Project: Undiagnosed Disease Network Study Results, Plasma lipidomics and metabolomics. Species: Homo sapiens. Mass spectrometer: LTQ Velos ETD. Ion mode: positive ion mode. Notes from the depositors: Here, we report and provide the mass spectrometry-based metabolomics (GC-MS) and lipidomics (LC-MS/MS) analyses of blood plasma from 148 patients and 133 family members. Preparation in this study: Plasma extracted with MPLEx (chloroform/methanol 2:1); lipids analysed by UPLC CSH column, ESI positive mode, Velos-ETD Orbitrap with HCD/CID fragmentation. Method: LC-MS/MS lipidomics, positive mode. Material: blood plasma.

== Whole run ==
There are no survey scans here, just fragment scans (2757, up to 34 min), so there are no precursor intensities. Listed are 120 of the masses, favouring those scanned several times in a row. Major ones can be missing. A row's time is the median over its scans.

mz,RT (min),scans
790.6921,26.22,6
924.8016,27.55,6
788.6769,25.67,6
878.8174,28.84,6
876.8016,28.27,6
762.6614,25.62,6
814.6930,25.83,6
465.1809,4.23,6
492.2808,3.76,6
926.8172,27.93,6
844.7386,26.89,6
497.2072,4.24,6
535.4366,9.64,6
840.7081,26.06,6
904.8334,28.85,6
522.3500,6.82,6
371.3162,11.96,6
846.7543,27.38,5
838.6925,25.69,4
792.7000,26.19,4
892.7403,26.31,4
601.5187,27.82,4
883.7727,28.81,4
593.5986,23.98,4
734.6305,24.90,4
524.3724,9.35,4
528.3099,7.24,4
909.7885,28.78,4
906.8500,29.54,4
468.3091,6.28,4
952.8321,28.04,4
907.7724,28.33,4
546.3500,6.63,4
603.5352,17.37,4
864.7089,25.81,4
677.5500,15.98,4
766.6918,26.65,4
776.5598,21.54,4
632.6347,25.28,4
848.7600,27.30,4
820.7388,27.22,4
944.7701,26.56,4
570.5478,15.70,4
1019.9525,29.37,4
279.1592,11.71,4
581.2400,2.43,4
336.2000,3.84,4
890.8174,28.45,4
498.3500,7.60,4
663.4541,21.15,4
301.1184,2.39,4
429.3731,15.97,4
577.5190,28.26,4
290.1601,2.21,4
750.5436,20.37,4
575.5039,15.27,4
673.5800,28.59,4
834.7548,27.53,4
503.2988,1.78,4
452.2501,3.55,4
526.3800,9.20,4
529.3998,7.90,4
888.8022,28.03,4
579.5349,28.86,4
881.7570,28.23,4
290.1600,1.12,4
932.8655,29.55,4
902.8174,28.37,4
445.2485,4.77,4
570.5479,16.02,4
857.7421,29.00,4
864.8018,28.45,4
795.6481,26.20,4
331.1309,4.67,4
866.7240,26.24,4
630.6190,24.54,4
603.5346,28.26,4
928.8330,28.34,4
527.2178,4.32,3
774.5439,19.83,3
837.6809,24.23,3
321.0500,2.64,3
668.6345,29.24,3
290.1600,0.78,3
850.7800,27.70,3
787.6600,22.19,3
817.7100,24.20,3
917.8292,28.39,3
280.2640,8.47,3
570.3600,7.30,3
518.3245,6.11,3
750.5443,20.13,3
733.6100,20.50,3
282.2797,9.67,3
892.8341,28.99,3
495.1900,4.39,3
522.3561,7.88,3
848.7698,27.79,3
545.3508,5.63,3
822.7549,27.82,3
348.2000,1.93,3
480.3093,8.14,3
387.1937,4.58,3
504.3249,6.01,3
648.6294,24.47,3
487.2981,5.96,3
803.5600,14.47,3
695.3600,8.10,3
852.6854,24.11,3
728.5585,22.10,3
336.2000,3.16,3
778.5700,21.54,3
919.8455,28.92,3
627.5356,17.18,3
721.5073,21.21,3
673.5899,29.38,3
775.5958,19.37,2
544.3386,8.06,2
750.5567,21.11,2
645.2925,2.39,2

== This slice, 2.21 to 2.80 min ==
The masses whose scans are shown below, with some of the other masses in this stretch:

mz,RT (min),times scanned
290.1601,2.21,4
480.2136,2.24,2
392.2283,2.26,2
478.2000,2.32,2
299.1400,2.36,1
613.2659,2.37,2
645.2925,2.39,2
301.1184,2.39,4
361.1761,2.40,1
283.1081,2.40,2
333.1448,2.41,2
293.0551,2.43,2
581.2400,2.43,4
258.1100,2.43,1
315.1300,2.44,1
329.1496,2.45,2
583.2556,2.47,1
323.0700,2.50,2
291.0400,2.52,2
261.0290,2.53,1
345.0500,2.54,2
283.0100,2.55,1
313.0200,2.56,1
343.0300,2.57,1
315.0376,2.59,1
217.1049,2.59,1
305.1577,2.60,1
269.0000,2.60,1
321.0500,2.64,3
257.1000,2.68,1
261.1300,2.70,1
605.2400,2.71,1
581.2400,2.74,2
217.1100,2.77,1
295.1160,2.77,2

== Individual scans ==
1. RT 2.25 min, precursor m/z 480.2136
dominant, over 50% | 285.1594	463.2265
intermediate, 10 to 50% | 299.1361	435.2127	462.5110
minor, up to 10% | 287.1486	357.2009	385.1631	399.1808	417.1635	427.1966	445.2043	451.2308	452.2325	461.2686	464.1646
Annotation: Ion formula C26H30N3O6+; adduct and structure open. This scan alone may not settle the call.

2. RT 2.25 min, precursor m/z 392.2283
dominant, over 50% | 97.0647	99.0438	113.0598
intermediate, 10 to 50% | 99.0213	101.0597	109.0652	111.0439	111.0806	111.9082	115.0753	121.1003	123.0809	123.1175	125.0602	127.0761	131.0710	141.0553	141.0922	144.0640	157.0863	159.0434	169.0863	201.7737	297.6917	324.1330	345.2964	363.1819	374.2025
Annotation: Ion formula probably C18H34NO8+.
Peaks:
m/z 97.0647 C6H9O+
m/z 99.0438 C5H7O2+
m/z 101.0597 C5H9O2+
m/z 109.0652 C7H9O+
m/z 111.0439 C6H7O2+
m/z 111.0806 C7H11O+
m/z 113.0598 C6H9O2+
m/z 115.0753 C6H11O2+
m/z 123.0809 C8H11O+
m/z 123.1175 C9H15+
m/z 125.0602 C7H9O2+
m/z 127.0761 C7H11O2+
m/z 131.0710 C6H11O3+
m/z 141.0553 C7H9O3+
m/z 157.0863 C8H13O3+
m/z 159.0434 C10H7O2+
m/z 169.0863 C9H13O3+

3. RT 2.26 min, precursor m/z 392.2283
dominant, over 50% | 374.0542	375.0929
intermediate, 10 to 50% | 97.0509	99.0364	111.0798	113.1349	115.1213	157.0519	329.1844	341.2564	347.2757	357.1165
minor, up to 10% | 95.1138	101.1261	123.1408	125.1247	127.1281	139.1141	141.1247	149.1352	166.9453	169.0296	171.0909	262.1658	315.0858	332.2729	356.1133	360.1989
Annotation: Ion formula probably C18H34NO8+. This scan alone may not settle the call. Much of the strong signal is not assigned to this ion.

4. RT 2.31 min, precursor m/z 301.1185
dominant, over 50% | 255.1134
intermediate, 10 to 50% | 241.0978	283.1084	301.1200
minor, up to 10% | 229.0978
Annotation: Likely formula C16H16N2O4 ([M+H]+, ion C16H17N2O4+).
Peaks:
m/z 241.0978 C14H13N2O2+
m/z 255.1134 C15H15N2O2+
m/z 283.1084 C16H15N2O3+
m/z 301.1200 C16H17N2O4+ precursor
Ranked candidates for C16H16N2O4 [M+H]+:
0.05 C=CC1=C(C)C(=CC2=C(C)C(=CCC(=O)O)C(=O)N2)NC1=O (in silico)
0.05 C=CC1=C(C)C(=O)NC1=CC1=C(C)C(=CCC(=O)O)C(=O)N1 (in silico)
0.90 something else

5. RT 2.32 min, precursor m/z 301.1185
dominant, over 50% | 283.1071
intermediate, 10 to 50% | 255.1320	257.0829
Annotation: Likely formula C16H16N2O4 ([M+H]+, ion C16H17N2O4+).
Peaks:
m/z 283.1071 C16H15N2O3+

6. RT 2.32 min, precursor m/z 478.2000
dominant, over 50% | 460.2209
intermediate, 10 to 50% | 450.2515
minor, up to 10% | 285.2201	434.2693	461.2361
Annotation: Ion formula C26H28N3O6+; adduct and structure open. This scan alone may not settle the call. Much of the strong signal is not assigned to this ion.

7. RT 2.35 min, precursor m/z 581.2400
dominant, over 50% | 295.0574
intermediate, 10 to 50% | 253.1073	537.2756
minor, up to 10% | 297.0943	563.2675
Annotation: Ion formula probably C33H33N4O6+. This scan alone may not settle the call.

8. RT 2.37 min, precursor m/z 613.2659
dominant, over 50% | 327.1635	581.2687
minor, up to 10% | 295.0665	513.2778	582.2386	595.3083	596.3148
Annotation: Ion formula C34H37N4O7+; adduct and structure open. This scan alone may not settle the call. Much of the strong signal is not assigned to this ion.

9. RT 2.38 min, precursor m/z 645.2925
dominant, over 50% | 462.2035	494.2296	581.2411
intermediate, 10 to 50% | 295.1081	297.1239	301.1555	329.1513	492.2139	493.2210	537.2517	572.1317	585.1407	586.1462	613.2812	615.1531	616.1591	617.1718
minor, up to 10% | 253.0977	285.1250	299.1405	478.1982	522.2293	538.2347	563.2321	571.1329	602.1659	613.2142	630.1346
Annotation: Likely formula C35H40N4O8 ([M+H]+, ion C35H41N4O8+). Likely class: Tetrapyrroles and derivatives.
Peaks:
m/z 253.0977 C15H13N2O2+
m/z 285.1250 C16H17N2O3+
m/z 295.1081 C17H15N2O3+
m/z 297.1239 C17H17N2O3+
m/z 299.1405 C17H19N2O3+
m/z 301.1555 C17H21N2O3+
m/z 329.1513 C18H21N2O4+
m/z 462.2035 C26H28N3O5+
m/z 478.1982 C26H28N3O6+
m/z 492.2139 C27H30N3O6+
m/z 494.2296 C27H32N3O6+
m/z 522.2293 C33H32NO5+
m/z 537.2517 C32H33N4O4+
m/z 538.2347 C32H32N3O5+
m/z 581.2411 C33H33N4O6+
Ranked candidates for C35H40N4O8 [M+H]+:
0.06 C=CC1=C(C)C(CC2=NC(=C3c4[nH]c(Cc5[nH]c(C=O)c(C)c5CCO)c(C)c4C(=O)C3C(=O)OC)C(CCC(=O)O)C2C)NC1=O
0.04 C=CC1=C(C)C(=C(OC)c2[nH]c(C(OC)c3[nH]c(C=C4NC(=O)C(C)=C4C=C)c(C)c3CCC(=O)O)c(CCC(=O)O)c2C)NC1=O
0.90 something else

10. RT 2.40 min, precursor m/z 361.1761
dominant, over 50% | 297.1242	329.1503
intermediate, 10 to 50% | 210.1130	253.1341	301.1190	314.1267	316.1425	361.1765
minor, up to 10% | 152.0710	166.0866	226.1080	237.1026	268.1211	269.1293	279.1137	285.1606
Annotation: Likely formula C19H24N2O5 ([M+H]+, ion C19H25N2O5+).
Peaks:
m/z 152.0710 C8H10NO2+
m/z 166.0866 C9H12NO2+
m/z 210.1130 C11H16NO3+
m/z 226.1080 C11H16NO4+
m/z 253.1341 C16H17N2O+
m/z 269.1293 C16H17N2O2+
m/z 297.1242 C17H17N2O3+
m/z 301.1190 C16H17N2O4+
m/z 314.1267 C17H18N2O4+•
m/z 316.1425 C17H20N2O4+•
m/z 329.1503 C18H21N2O4+
m/z 361.1765 C19H25N2O5+ precursor

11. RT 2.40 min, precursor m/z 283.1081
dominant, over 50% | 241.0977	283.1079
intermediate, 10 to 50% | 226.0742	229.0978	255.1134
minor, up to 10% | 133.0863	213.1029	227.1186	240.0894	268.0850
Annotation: Elutes with scan 4, and together they fit one molecule, C16H16N2O4, as [M+H]+ there and [M+H-H2O]+ here. So this ion is probably C16H15N2O3+.
Peaks:
m/z 213.1029 C13H13N2O+
m/z 226.0742 C13H10N2O2+•
m/z 227.1186 C14H15N2O+
m/z 229.0978 C13H13N2O2+
m/z 241.0977 C14H13N2O2+
m/z 255.1134 C15H15N2O2+
m/z 283.1079 C16H15N2O3+ precursor

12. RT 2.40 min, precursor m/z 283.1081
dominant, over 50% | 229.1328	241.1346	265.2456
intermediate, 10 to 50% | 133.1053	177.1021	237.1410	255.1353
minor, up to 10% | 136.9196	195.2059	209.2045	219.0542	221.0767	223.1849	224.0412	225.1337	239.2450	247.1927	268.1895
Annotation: Appears at about the same time as scan 4, and together they fit one molecule, C16H16N2O4, as [M+H]+ there and [M+H-H2O]+ here. The ion is then C16H15N2O3+.

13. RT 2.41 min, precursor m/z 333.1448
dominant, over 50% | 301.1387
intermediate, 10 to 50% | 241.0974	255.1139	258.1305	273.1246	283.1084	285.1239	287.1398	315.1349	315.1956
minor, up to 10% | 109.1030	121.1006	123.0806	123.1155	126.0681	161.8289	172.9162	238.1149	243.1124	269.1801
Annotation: Ion formula probably C17H21N2O5+. Another ion of the same compound would help confirm this.
Peaks:
m/z 121.1006 C9H13+
m/z 123.0806 C8H11O+
m/z 241.0974 C14H13N2O2+
m/z 243.1124 C14H15N2O2+
m/z 255.1139 C15H15N2O2+
m/z 273.1246 C15H17N2O3+
m/z 283.1084 C16H15N2O3+
m/z 285.1239 C16H17N2O3+
m/z 287.1398 C16H19N2O3+
m/z 315.1349 C17H19N2O4+

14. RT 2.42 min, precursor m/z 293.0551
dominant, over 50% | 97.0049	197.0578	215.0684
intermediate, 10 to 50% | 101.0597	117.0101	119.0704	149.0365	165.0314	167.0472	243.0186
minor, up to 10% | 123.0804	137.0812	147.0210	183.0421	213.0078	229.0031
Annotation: Reads as inorganic or metal-containing ion. This scan alone may not settle the call.

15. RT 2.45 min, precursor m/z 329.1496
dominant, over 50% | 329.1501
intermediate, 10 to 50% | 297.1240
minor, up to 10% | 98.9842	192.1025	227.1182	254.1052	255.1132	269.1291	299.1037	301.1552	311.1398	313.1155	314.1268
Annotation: Ion formula C18H21N2O4+; adduct and structure open.
Peaks:
m/z 192.1025 C11H14NO2+
m/z 227.1182 C14H15N2O+
m/z 255.1132 C15H15N2O2+
m/z 269.1291 C16H17N2O2+
m/z 297.1240 C17H17N2O3+
m/z 299.1037 C16H15N2O4+
m/z 301.1552 C17H21N2O3+
m/z 311.1398 C18H19N2O3+
m/z 314.1268 C17H18N2O4+•
m/z 329.1501 C18H21N2O4+ precursor

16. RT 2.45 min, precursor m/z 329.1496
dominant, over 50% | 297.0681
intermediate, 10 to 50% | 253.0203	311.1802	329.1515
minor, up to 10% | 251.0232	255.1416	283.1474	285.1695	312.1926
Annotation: Ion formula C18H21N2O4+; adduct and structure open. This scan alone may not settle the call. Much of the strong signal is not assigned to this ion.

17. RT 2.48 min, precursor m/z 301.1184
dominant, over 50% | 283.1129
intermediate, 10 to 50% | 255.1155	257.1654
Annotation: Likely formula C16H16N2O4 ([M+H]+, ion C16H17N2O4+). Much of the strong signal is not assigned to this ion.

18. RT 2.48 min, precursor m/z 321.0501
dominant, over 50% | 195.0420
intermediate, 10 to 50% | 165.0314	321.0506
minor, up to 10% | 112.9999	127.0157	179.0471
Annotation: Candidate ion formulas, none certain: C8H19O9P2+, score 0.87. The first would be C8H18O9P2 as [M+H]+. If C8H19O9P2+: assigned product ions: 195.0420 C6H12O5P+, 165.0314 C5H10O4P+, 127.0157 C2H8O4P+.

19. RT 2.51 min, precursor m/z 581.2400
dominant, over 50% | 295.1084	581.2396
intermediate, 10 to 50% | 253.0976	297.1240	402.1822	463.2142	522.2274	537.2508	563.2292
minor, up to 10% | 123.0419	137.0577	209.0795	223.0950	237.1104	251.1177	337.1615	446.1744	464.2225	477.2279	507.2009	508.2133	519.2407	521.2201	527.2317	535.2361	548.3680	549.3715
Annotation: Likely formula C33H32N4O6 ([M+H]+, ion C33H33N4O6+). Likely class: Tetrapyrroles and derivatives.
Peaks:
m/z 251.1177 C16H15N2O+
m/z 253.0976 C15H13N2O2+
m/z 295.1084 C17H15N2O3+
m/z 297.1240 C17H17N2O3+
m/z 402.1822 C24H24N3O3+
m/z 508.2133 C32H30NO5+
m/z 519.2407 C32H31N4O3+
m/z 521.2201 C31H29N4O4+
m/z 535.2361 C32H31N4O4+
m/z 537.2508 C32H33N4O4+
m/z 563.2292 C33H31N4O5+
m/z 581.2396 C33H33N4O6+ precursor

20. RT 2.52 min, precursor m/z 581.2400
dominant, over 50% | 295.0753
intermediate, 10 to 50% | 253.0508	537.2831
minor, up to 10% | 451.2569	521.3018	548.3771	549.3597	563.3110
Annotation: Ion formula probably C33H33N4O6+. Likely class: Tetrapyrroles and derivatives. This scan alone may not settle the call.
Peaks:
m/z 295.0753 C21H11O2+

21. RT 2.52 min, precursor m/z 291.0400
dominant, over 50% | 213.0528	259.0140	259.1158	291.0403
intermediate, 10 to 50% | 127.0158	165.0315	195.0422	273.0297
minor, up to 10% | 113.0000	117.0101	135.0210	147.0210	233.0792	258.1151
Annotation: Reads as metal adduct ion.

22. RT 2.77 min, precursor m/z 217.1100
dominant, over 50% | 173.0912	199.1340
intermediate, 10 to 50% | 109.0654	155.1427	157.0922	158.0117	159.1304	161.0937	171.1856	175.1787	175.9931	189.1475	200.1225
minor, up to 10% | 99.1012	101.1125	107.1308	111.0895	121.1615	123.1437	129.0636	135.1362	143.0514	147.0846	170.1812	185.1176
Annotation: By mass alone: 109.0654 C7H9O+.

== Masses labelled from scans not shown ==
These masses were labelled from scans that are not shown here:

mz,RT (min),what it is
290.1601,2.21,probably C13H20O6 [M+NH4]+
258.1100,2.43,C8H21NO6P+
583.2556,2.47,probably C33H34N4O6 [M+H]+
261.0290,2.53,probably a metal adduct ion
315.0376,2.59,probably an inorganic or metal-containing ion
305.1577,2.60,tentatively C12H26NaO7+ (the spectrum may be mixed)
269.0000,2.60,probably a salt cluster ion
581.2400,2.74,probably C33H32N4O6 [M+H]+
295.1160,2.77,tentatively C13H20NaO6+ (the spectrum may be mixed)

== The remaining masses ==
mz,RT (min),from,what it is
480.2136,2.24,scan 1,probably C26H30N3O6+
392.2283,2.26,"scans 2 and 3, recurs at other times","tentatively C18H34NO8+ (perhaps background, or a peak's tail)"
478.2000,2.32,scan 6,probably C26H28N3O6+ (the spectrum may be mixed)
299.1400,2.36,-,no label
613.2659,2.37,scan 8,probably C34H37N4O7+ (the spectrum may be mixed)
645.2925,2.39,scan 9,probably C35H40N4O8 [M+H]+
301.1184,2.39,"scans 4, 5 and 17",probably C16H16N2O4 [M+H]+
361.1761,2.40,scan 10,probably C19H24N2O5 [M+H]+
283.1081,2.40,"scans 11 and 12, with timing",probably [M+H-H2O]+ of the molecule that gives 301.1184 (C16H16N2O4)
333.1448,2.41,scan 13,tentatively C17H21N2O5+
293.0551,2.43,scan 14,probably an inorganic or metal-containing ion
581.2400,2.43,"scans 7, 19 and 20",probably C33H32N4O6 [M+H]+
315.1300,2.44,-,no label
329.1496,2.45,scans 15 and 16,C18H21N2O4+
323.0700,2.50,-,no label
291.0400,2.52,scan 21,probably a metal adduct ion
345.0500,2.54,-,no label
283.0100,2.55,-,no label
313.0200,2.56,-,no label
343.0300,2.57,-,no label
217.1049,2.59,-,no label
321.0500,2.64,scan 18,no label
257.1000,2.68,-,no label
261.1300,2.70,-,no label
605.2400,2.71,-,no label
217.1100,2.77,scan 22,no label

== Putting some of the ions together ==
- At 2.39 min, 2 masses probably come from one molecule, C16H16N2O4: 301.1184 [M+H]+ and 283.1081 [M+H-H2O]+.